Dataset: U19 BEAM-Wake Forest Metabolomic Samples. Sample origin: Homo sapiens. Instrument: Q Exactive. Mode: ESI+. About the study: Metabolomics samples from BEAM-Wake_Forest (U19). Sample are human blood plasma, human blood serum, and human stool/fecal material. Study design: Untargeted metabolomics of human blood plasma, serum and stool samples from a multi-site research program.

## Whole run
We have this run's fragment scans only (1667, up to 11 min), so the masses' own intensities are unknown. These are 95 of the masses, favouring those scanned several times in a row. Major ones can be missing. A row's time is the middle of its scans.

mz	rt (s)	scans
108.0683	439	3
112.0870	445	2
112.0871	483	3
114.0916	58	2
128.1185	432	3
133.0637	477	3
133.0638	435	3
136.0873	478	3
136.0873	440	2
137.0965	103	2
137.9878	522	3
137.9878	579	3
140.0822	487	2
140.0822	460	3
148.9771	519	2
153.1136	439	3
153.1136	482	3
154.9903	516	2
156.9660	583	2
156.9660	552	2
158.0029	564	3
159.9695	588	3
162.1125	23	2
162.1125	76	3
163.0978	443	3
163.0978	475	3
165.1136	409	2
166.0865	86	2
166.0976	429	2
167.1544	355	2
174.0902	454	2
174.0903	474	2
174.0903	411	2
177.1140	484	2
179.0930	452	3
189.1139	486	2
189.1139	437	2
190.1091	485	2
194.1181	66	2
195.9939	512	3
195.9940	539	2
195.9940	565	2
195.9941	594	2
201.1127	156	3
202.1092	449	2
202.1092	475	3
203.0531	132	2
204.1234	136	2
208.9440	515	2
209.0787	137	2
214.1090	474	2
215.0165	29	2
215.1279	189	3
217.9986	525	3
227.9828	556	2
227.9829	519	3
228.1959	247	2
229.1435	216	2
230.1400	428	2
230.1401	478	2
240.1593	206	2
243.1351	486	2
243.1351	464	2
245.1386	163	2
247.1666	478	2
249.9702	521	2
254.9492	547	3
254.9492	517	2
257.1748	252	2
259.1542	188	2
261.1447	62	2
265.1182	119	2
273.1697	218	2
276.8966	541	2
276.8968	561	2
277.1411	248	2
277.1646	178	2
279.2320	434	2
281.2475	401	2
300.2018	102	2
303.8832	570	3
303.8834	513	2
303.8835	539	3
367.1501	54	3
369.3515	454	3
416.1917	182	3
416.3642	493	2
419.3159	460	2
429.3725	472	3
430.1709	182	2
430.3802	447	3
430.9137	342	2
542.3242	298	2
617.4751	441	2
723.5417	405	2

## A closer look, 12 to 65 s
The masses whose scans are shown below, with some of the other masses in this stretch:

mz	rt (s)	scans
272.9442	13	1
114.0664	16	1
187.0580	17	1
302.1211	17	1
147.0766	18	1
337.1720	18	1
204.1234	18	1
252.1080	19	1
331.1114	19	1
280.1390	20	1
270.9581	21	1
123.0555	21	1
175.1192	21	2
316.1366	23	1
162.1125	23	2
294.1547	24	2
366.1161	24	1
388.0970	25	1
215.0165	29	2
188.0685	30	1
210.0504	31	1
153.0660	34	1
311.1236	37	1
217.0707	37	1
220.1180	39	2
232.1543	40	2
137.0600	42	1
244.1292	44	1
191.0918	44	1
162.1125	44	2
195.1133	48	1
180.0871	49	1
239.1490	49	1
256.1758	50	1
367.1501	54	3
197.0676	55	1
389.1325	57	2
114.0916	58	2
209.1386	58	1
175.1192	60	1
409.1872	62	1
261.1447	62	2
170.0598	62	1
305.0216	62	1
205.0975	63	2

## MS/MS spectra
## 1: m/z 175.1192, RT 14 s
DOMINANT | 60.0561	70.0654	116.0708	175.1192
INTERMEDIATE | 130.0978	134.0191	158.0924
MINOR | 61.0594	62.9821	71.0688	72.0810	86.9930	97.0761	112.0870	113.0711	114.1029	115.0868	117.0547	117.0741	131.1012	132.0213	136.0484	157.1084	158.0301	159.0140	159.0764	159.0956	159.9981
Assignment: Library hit: Arginine; C6H14N4O2; [M+H]+; N=C(N)NCCCC(N)C(=O)O.
Peak assignments: 70.0654 = C4H8N+ loss of C2H7N3O2 | 72.0810 = C4H10N+ loss of C2H5N3O2 | 112.0870 = C5H10N3+ loss of CH5NO2 | 113.0711 = C5H9N2O+ loss of CH6N2O | 114.1029 = C5H12N3+ loss of CH3NO2 | 115.0868 = C5H11N2O+ loss of CH4N2O | 116.0708 = C5H10NO2+ loss of CH5N3 | 130.0978 = C5H12N3O+ loss of CH3NO | 157.1084 = C6H13N4O+ loss of H2O | 158.0924 = C6H12N3O2+ loss of NH3 | 175.1192 = C6H15N4O2+ precursor

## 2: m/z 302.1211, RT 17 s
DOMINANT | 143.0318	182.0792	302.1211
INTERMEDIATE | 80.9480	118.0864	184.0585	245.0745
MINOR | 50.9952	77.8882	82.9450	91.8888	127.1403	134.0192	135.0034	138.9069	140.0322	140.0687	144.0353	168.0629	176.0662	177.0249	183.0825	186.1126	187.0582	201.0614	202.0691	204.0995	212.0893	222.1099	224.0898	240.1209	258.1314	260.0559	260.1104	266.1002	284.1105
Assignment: C11H21NNaO7+; most likely C11H21NO7 as [M+Na]+. No structure assigned.
Peak assignments: 118.0864 = C5H12NO2+ loss of C6H9NaO5 | 140.0322 = C4H7NNaO3+ loss of C7H14O4 | 140.0687 = C5H11NNaO2+ loss of C6H10O5 | 143.0318 = C4H8NaO4+ loss of C7H13NO3 | 182.0792 = C7H13NNaO3+ loss of C4H8O4 | 184.0585 = C6H11NNaO4+ loss of C5H10O3 | 187.0582 = C6H12NaO5+ loss of C5H9NO2 | 222.1099 = C10H17NNaO3+ loss of CH4O4 | 240.1209 = C10H19NNaO4+ loss of CH2O3 | 258.1314 = C10H21NNaO5+ loss of CO2 | 260.1104 = C9H19NNaO6+ loss of C2H2O | 284.1105 = C11H19NNaO6+ loss of H2O | 302.1211 = C11H21NNaO7+ precursor
Possible structures for C11H21NO7 [M+Na]+ (probability): CC(C)C(NC(C=O)C(O)C(O)C(O)CO)C(=O)O (21%) | none of these (79%)

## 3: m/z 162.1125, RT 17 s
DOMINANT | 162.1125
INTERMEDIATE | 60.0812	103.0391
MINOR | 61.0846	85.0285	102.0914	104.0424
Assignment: Composition C7H16NO3+; not identified further.
Peak assignments: 60.0812 = C3H10N+ loss of C4H6O3 | 85.0285 = C4H5O2+ | 102.0914 = C5H12NO+ loss of C2H4O2 | 103.0391 = C4H7O3+ loss of C3H9N | 162.1125 = C7H16NO3+ precursor

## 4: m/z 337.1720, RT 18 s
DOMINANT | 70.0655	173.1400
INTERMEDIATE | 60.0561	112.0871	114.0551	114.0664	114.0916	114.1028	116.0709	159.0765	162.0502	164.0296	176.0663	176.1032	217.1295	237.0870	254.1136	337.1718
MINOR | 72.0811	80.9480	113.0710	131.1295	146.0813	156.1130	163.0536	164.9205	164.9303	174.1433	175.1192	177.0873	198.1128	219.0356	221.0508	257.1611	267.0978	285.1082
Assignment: Best ion formula, uncertain: C12H25N4O7+.
Peak assignments: 70.0655 = C4H8N+ | 72.0811 = C4H10N+ | 112.0871 = C5H10N3+ | 113.0710 = C5H9N2O+ | 114.0551 = C5H8NO2+ | 114.0664 = C4H8N3O+ | 114.0916 = C6H12NO+ | 114.1028 = C5H12N3+ | 116.0709 = C5H10NO2+ | 131.1295 = C5H15N4+ | 146.0813 = C6H12NO3+ loss of C6H13N3O4 | 156.1130 = C7H14N3O+ loss of C5H11NO6 | 159.0765 = C6H11N2O3+ loss of C6H14N2O4 | 162.0502 = C4H8N3O4+ loss of C8H17NO3 | 164.0296 = C3H6N3O5+ loss of C9H19NO2 | 173.1400 = C7H17N4O+ loss of C5H8O6 | 175.1192 = C6H15N4O2+ loss of C6H10O5 | 176.0663 = C5H10N3O4+ loss of C7H15NO3 | 176.1032 = C6H14N3O3+ loss of C6H11NO4 | 177.0873 = C6H13N2O4+ loss of C6H12N2O3 | 198.1128 = C10H16NO3+ loss of C2H9N3O4 | 217.1295 = C8H17N4O3+ loss of C4H8O4 | 237.0870 = C11H13N2O4+ | 254.1136 = C11H16N3O4+ | 257.1611 = C11H21N4O3+ loss of CH4O4 | 337.1718 = C12H25N4O7+ precursor

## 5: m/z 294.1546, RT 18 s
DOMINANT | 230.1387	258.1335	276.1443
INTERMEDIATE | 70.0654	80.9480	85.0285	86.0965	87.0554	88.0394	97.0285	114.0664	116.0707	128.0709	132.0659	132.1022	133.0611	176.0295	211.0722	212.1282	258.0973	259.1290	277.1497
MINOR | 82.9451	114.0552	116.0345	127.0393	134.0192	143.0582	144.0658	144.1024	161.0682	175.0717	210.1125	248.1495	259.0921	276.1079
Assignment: Composition C12H24NO7+; not identified further.
Peak assignments: 70.0654 = C4H8N+ | 85.0285 = C4H5O2+ | 86.0965 = C5H12N+ | 88.0394 = C3H6NO2+ | 97.0285 = C5H5O2+ | 114.0552 = C5H8NO2+ loss of C7H16O5 | 116.0345 = C4H6NO3+ loss of C8H18O4 | 116.0707 = C5H10NO2+ loss of C7H14O5 | 127.0393 = C6H7O3+ | 128.0709 = C6H10NO2+ loss of C6H14O5 | 132.0659 = C5H10NO3+ loss of C7H14O4 | 132.1022 = C6H14NO2+ loss of C6H10O5 | 144.0658 = C6H10NO3+ loss of C6H14O4 | 144.1024 = C7H14NO2+ loss of C5H10O5 | 210.1125 = C11H16NO3+ | 212.1282 = C11H18NO3+ | 230.1387 = C11H20NO4+ loss of CH2O2 + H2O | 248.1495 = C11H22NO5+ loss of CH2O2 | 258.1335 = C12H20NO5+ loss of 2 H2O | 276.1443 = C12H22NO6+ loss of H2O

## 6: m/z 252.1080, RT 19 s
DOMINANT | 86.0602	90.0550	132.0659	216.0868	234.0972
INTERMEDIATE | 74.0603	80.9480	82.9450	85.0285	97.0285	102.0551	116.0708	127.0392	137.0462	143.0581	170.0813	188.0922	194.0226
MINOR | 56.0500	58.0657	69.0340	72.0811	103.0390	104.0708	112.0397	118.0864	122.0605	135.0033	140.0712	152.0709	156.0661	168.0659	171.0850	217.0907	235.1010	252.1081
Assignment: C9H18NO7+; most likely C9H17NO7 as [M+H]+. No structure assigned.
Peak assignments: 56.0500 = C3H6N+ loss of C6H12O7 | 58.0657 = C3H8N+ loss of C6H10O7 | 69.0340 = C4H5O+ loss of C5H13NO6 | 74.0603 = C3H8NO+ loss of C6H10O6 | 85.0285 = C4H5O2+ loss of C5H13NO5 | 86.0602 = C4H8NO+ loss of C5H10O6 | 90.0550 = C3H8NO2+ loss of C6H10O5 | 97.0285 = C5H5O2+ | 102.0551 = C4H8NO2+ loss of C5H10O5 | 103.0390 = C4H7O3+ loss of C5H11NO4 | 104.0708 = C4H10NO2+ loss of C5H8O5 | 112.0397 = C5H6NO2+ | 116.0708 = C5H10NO2+ loss of C4H8O5 | 118.0864 = C5H12NO2+ loss of C4H6O5 | 122.0605 = C7H8NO+ | 127.0392 = C6H7O3+ | 132.0659 = C5H10NO3+ loss of C4H8O4 | 140.0712 = C7H10NO2+ | 152.0709 = C8H10NO2+ | 156.0661 = C7H10NO3+ | 168.0659 = C8H10NO3+ | 170.0813 = C8H12NO3+ | 188.0922 = C8H14NO4+ loss of CH2O2 + H2O | 216.0868 = C9H14NO5+ loss of 2 H2O | 234.0972 = C9H16NO6+ loss of H2O | 252.1081 = C9H18NO7+ precursor
Possible structures for C9H17NO7 [M+H]+ (probability): CC(NC(C=O)C(O)C(O)C(O)CO)C(=O)O (10%) | N-(1-deoxy-fructopyranos-1-yl)-alanine betaine, CC(NCC1(O)OCC(O)C(O)C1O)C(=O)O (6%) | N-(1-Deoxy-1-fructosyl)alanine, CC(NCC1(O)OC(CO)C(O)C1O)C(=O)O (5%) | none of these (79%)

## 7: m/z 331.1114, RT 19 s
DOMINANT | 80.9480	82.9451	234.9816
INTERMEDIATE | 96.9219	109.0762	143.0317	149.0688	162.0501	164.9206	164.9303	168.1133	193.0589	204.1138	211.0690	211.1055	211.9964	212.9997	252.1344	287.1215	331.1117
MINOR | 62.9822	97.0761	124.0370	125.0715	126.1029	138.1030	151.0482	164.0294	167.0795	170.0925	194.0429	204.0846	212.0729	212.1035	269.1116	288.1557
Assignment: Composition C11H20N2NaO8+; not identified further. This ion alone may not settle the call. Much of the strong signal is not assigned to this ion.

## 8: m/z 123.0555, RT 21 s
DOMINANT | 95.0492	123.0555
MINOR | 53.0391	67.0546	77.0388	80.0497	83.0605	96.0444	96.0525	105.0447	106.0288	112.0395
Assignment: Composition C6H7N2O+; not identified further.

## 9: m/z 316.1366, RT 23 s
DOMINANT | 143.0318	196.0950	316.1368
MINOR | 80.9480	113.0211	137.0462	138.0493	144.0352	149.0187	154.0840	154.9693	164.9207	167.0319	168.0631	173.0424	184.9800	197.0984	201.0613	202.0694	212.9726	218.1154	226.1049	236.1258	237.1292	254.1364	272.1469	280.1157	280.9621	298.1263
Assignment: Level 3: related to the [M+Na]+ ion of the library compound, CC(C)C(NC(C=O)C(O)C(O)C(O)CO)C(=O)O, with +CH2 (+14.0157 Da). So [M+Na]+ of C12H23NO7. The link is tentative.
Peak assignments: 113.0211 = C3H6NaO3+ | 143.0318 = C4H8NaO4+ loss of C8H15NO3 | 196.0950 = C8H15NNaO3+ loss of C4H8O4 | 202.0694 = C6H13NNaO5+ loss of C6H10O2 | 226.1049 = C9H17NNaO4+ loss of C3H6O3 | 236.1258 = C11H19NNaO3+ loss of CH4O4 | 254.1364 = C11H21NNaO4+ loss of CH2O3 | 272.1469 = C11H23NNaO5+ loss of CO2 | 298.1263 = C12H21NNaO6+ loss of H2O | 316.1368 = C12H23NNaO7+ precursor

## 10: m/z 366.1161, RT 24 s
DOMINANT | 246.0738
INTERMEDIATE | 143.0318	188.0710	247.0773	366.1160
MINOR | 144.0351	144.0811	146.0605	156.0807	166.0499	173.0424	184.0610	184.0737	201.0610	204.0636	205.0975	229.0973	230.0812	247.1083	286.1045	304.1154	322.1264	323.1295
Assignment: C15H21NNaO8+; most likely C15H21NO8 as [M+Na]+. No structure assigned. Class: Carboxylic acids and derivatives.
Peak assignments: 143.0318 = C4H8NaO4+ | 188.0710 = C11H10NO2+ | 246.0738 = C11H13NNaO4+ loss of C4H8O4 | 322.1264 = C14H21NNaO6+ loss of CO2 | 366.1160 = C15H21NNaO8+ precursor
Possible structures for C15H21NO8 [M+Na]+ (probability): O=CC(NC(Cc1ccc(O)cc1)C(=O)O)C(O)C(O)C(O)CO (in silico) (9%) | N-(1-deoxy-fructopyranos-1-yl)-tyrosine betaine, O=C(O)C(Cc1ccc(O)cc1)NCC1(O)OCC(O)C(O)C1O (7%) | O=C(O)C(Cc1ccc(O)cc1)N=CC(O)C(O)C(O)C(O)CO (in silico) (3%) | none of these (81%)

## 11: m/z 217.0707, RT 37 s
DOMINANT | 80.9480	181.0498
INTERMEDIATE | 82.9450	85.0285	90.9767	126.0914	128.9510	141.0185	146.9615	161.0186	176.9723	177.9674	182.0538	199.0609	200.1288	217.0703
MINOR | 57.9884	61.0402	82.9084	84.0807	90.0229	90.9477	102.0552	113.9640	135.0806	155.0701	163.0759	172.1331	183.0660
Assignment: Best ion formula, uncertain: C9H13O6+. Much of the strong signal is not assigned to this ion.

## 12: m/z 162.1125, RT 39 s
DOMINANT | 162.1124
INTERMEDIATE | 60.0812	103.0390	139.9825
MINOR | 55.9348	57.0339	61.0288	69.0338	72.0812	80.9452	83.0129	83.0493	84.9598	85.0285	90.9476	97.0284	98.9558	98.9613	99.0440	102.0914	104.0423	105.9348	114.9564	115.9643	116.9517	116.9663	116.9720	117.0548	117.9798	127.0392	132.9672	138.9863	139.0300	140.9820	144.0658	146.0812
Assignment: Composition C7H16NO3+; not identified further.
Peak assignments: 60.0812 = C3H10N+ loss of C4H6O3 | 69.0338 = C4H5O+ | 72.0812 = C4H10N+ loss of C3H6O3 | 85.0285 = C4H5O2+ | 99.0440 = C5H7O2+ | 102.0914 = C5H12NO+ loss of C2H4O2 | 103.0390 = C4H7O3+ loss of C3H9N | 117.0548 = C5H9O3+ loss of C2H7N | 162.1124 = C7H16NO3+ precursor

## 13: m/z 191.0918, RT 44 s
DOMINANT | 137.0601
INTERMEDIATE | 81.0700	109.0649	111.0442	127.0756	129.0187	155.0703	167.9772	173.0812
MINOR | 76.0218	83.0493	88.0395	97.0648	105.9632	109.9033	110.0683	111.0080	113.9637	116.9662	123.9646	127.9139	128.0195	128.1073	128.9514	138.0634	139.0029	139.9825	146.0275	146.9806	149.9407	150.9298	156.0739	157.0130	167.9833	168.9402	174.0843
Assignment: C8H15O5+; most likely C8H14O5 as [M+H]+. No structure assigned.
Peak assignments: 81.0700 = C6H9+ loss of C2H6O5 | 97.0648 = C6H9O+ loss of C2H6O4 | 109.0649 = C7H9O+ | 111.0442 = C6H7O2+ | 127.0756 = C7H11O2+ loss of CH2O2 + H2O | 129.0187 = C5H5O4+ | 137.0601 = C8H9O2+ loss of 3 H2O | 155.0703 = C8H11O3+ loss of 2 H2O | 173.0812 = C8H13O4+ loss of H2O

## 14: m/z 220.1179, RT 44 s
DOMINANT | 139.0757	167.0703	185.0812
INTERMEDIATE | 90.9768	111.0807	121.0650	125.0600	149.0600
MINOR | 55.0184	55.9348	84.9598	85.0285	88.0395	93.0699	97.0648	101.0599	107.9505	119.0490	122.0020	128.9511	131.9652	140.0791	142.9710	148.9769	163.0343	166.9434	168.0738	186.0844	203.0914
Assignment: C9H18NO5+; most likely C9H14O5 as [M+NH4]+. No structure assigned.
Peak assignments: 85.0285 = C4H5O2+ loss of C5H13NO3 | 93.0699 = C7H9+ | 111.0807 = C7H11O+ loss of C2H7NO4 | 121.0650 = C8H9O+ | 125.0600 = C7H9O2+ | 139.0757 = C8H11O2+ | 149.0600 = C9H9O2+ | 167.0703 = C9H11O3+ loss of 2 H2O + NH3 | 185.0812 = C9H13O4+ loss of H2O + NH3 | 203.0914 = C9H15O5+ loss of NH3
Possible structures for C9H14O5 [M+NH4]+ (probability): 4-oxononanedioic acid, O=C(O)CCCCC(=O)CCC(=O)O (8%) | 5-oxononanedioic acid, O=C(O)CCCC(=O)CCCC(=O)O (5%) | none of these (87%)

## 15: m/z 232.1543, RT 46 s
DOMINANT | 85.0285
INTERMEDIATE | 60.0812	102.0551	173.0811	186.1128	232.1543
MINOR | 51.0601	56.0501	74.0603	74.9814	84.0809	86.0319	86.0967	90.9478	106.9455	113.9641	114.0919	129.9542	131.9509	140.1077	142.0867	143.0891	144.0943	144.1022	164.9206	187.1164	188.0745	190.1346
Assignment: Lipid: CAR 4:0 (C11H21NO4, [M+H]+).
Peak assignments: 56.0501 = C3H6N+ loss of C8H16O4 | 60.0812 = C3H10N+ loss of C8H12O4 | 84.0809 = C5H10N+ loss of C6H12O4 | 85.0285 = C4H5O2+ loss of C7H17NO2 | 86.0967 = C5H12N+ loss of C6H10O4 | 102.0551 = C4H8NO2+ loss of C7H14O2 | 140.1077 = C8H14NO+ loss of C3H8O3 | 142.0867 = C7H12NO2+ loss of C4H10O2 | 144.1022 = C7H14NO2+ loss of C4H8O2 | 173.0811 = C8H13O4+ loss of C3H9N | 186.1128 = C9H16NO3+ loss of C2H6O | 232.1543 = C11H22NO4+ precursor

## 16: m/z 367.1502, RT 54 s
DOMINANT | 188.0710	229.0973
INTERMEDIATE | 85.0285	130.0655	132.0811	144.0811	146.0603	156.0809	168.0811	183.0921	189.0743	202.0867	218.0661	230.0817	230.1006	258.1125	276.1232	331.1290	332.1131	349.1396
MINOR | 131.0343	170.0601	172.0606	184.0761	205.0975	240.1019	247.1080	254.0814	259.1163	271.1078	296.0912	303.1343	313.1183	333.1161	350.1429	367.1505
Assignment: Level 3: C17H22N2O7 | [M+H]+ | 1-beta-D-Glucopyranosyl-L-tryptophan or isomer | NC(Cc1cn(C2OC(CO)C(O)C(O)C2O)c2ccccc12)C(=O)O.
Peak assignments: 85.0285 = C4H5O2+ | 130.0655 = C9H8N+ | 132.0811 = C9H10N+ | 144.0811 = C10H10N+ | 146.0603 = C9H8NO+ | 156.0809 = C11H10N+ | 168.0811 = C12H10N+ loss of C5H13NO7 | 170.0601 = C11H8NO+ loss of C6H15NO6 | 172.0606 = C7H10NO4+ loss of C10H13NO3 | 183.0921 = C12H11N2+ loss of C5H12O7 | 184.0761 = C12H10NO+ loss of C5H13NO6 | 188.0710 = C11H10NO2+ loss of C6H13NO5 | 202.0867 = C12H12NO2+ loss of C5H11NO5 | 218.0661 = C8H12NO6+ loss of C9H11NO | 229.0973 = C13H13N2O2+ loss of C4H10O5 | 230.0817 = C13H12NO3+ loss of C4H11NO4 | 240.1019 = C15H14NO2+ | 258.1125 = C15H16NO3+ loss of C2H7NO4 | 276.1232 = C15H18NO4+ loss of C2H5NO3 | 303.1343 = C16H19N2O4+ loss of CH2O2 + H2O | 332.1131 = C17H18NO6+ loss of H2O + NH3 | 367.1505 = C17H23N2O7+ precursor

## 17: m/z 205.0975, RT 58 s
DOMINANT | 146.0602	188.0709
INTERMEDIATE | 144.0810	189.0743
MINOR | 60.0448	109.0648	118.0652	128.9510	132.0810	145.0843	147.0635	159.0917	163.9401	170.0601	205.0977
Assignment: [M+H]+ of Tryptophan (C11H12N2O2); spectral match. NC(Cc1c[nH]c2ccccc12)C(=O)O Alternative with the same formula: O=C(O)CNCc1c[nH]c2ccccc12.
Peak assignments: 118.0652 = C8H8N+ loss of C3H5NO2 | 132.0810 = C9H10N+ loss of C2H3NO2 | 144.0810 = C10H10N+ loss of CH3NO2 | 146.0602 = C9H8NO+ loss of C2H5NO | 159.0917 = C10H11N2+ loss of CH2O2 | 170.0601 = C11H8NO+ loss of H2O + NH3 | 188.0709 = C11H10NO2+ loss of NH3 | 205.0977 = C11H13N2O2+ precursor

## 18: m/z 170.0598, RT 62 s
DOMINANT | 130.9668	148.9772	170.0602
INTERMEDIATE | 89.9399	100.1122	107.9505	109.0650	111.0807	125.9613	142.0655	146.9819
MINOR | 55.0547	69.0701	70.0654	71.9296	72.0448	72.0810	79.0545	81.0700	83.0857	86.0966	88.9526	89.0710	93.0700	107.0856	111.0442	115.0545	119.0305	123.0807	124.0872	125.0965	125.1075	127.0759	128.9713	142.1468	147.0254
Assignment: Composition C11H8NO+; not identified further. A better scan would help confirm this. Much of the strong signal is not assigned to this ion.

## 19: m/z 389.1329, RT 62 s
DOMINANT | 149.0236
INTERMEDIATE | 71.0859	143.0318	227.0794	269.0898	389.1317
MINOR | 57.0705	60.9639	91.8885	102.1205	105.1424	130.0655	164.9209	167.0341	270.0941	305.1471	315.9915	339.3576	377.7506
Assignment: Elutes with scan 16, and the two masses fit one molecule, C17H22N2O7, as [M+H]+ there and [M+Na]+ here. The ion is then C17H22N2NaO7+.
Peak assignments: 57.0705 = C4H9+ | 71.0859 = C5H11+ | 130.0655 = C9H8N+ | 143.0318 = C4H8NaO4+ | 149.0236 = C8H5O3+ | 167.0341 = C8H7O4+ | 227.0794 = C11H12N2NaO2+ loss of C6H10O5 | 269.0898 = C13H14N2NaO3+ loss of C4H8O4 | 305.1471 = C14H22N2NaO4+ loss of C3O3 | 389.1317 = C17H22N2NaO7+ precursor
Possible structures for C17H22N2O7 [M+Na]+ (probability): O=CC(NC(Cc1c[nH]c2ccccc12)C(=O)O)C(O)C(O)C(O)CO (in silico) (17%) | Tryptophan 2-C-mannoside, NC(Cc1c(C2OC(CO)C(O)C(O)C2O)[nH]c2ccccc12)C(=O)O (8%) | O=C(O)C1Cc2c([nH]c3ccccc23)C(C(O)C(O)C(O)C(O)CO)N1 (4%) | none of these (71%)

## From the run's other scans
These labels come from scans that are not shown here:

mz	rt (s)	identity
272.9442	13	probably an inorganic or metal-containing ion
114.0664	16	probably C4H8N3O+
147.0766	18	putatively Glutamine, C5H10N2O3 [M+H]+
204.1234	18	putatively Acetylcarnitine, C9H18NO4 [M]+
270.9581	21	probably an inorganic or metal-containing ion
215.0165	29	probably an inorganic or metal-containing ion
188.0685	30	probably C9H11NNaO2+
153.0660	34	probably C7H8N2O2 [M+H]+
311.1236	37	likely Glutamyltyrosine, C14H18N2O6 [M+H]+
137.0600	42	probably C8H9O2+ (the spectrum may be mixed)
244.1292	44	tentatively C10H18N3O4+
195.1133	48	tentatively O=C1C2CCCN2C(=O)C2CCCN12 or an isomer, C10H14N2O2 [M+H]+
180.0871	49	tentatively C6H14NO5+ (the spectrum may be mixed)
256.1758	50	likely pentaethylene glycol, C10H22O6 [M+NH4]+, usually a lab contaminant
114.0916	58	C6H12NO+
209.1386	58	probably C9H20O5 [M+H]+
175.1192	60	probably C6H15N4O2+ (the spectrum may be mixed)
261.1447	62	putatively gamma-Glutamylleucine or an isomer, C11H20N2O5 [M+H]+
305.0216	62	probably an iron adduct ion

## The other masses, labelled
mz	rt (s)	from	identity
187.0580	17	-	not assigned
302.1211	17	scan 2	probably C11H21NO7 [M+Na]+
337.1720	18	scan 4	tentatively C12H25N4O7+
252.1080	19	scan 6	probably C9H17NO7 [M+H]+
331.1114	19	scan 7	probably C11H20N2NaO8+ (the spectrum may be mixed)
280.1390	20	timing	probably [M+H]+ of the molecule that gives 302.1211 (C11H21NO7)
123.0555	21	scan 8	probably C6H7N2O+
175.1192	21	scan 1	putatively Arginine, C6H14N4O2 [M+H]+
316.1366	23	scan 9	probably C12H23NO7 [M+Na]+
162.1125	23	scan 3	C7H16NO3+
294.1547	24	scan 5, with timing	probably [M+H]+ of the molecule that gives 316.1366 (C12H23NO7)
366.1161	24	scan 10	probably C15H21NO8 [M+Na]+
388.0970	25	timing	probably [M+2Na-H]+ of the molecule that gives 366.1161 (C15H21NO8)
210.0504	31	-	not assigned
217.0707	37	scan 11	tentatively C9H13O6+ (the spectrum may be mixed)
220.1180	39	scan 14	probably C9H14O5 [M+NH4]+
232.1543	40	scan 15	CAR 4:0, C11H21NO4 [M+H]+
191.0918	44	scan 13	probably C8H14O5 [M+H]+
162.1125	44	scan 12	C7H16NO3+
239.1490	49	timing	probably [M+H]+ of the molecule that gives 256.1758 (likely pentaethylene glycol), usually a lab contaminant
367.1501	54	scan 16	tentatively 1-beta-D-Glucopyranosyl-L-tryptophan or an isomer, C17H22N2O7 [M+H]+
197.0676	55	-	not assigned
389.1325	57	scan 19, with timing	probably [M+Na]+ of the molecule that gives 367.1501 (tentatively 1-beta-D-Glucopyranosyl-L-tryptophan or an isomer)
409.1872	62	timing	probably [2M+H]+ of the molecule that gives 205.0975 (putatively Tryptophan or an isomer)
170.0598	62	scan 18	probably C11H8NO+ (the spectrum may be mixed)
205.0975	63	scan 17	putatively Tryptophan or an isomer, C11H12N2O2 [M+H]+

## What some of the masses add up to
- At 17 s, 2 masses probably come from one molecule, C11H21NO7: 302.1211 [M+Na]+ and 280.1390 [M+H]+.
- At 23 s, 2 masses probably come from one molecule, C12H23NO7: 316.1366 [M+Na]+ and 294.1547 [M+H]+.
- At 24 s, 2 masses probably come from one molecule, C15H21NO8: 366.1161 [M+Na]+ and 388.0970 [M+2Na-H]+.
- At 50 s, 2 masses probably come from one molecule, likely pentaethylene glycol (C10H22O6), usually a lab contaminant: 256.1758 [M+NH4]+ and 239.1490 [M+H]+.
- At 54 s, 2 masses probably come from one molecule, tentatively 1-beta-D-Glucopyranosyl-L-tryptophan or an isomer (C17H22N2O7): 367.1501 [M+H]+ and 389.1325 [M+Na]+.
- At 63 s, 2 masses probably come from one molecule, putatively Tryptophan or an isomer (C11H12N2O2): 205.0975 [M+H]+ and 409.1872 [2M+H]+.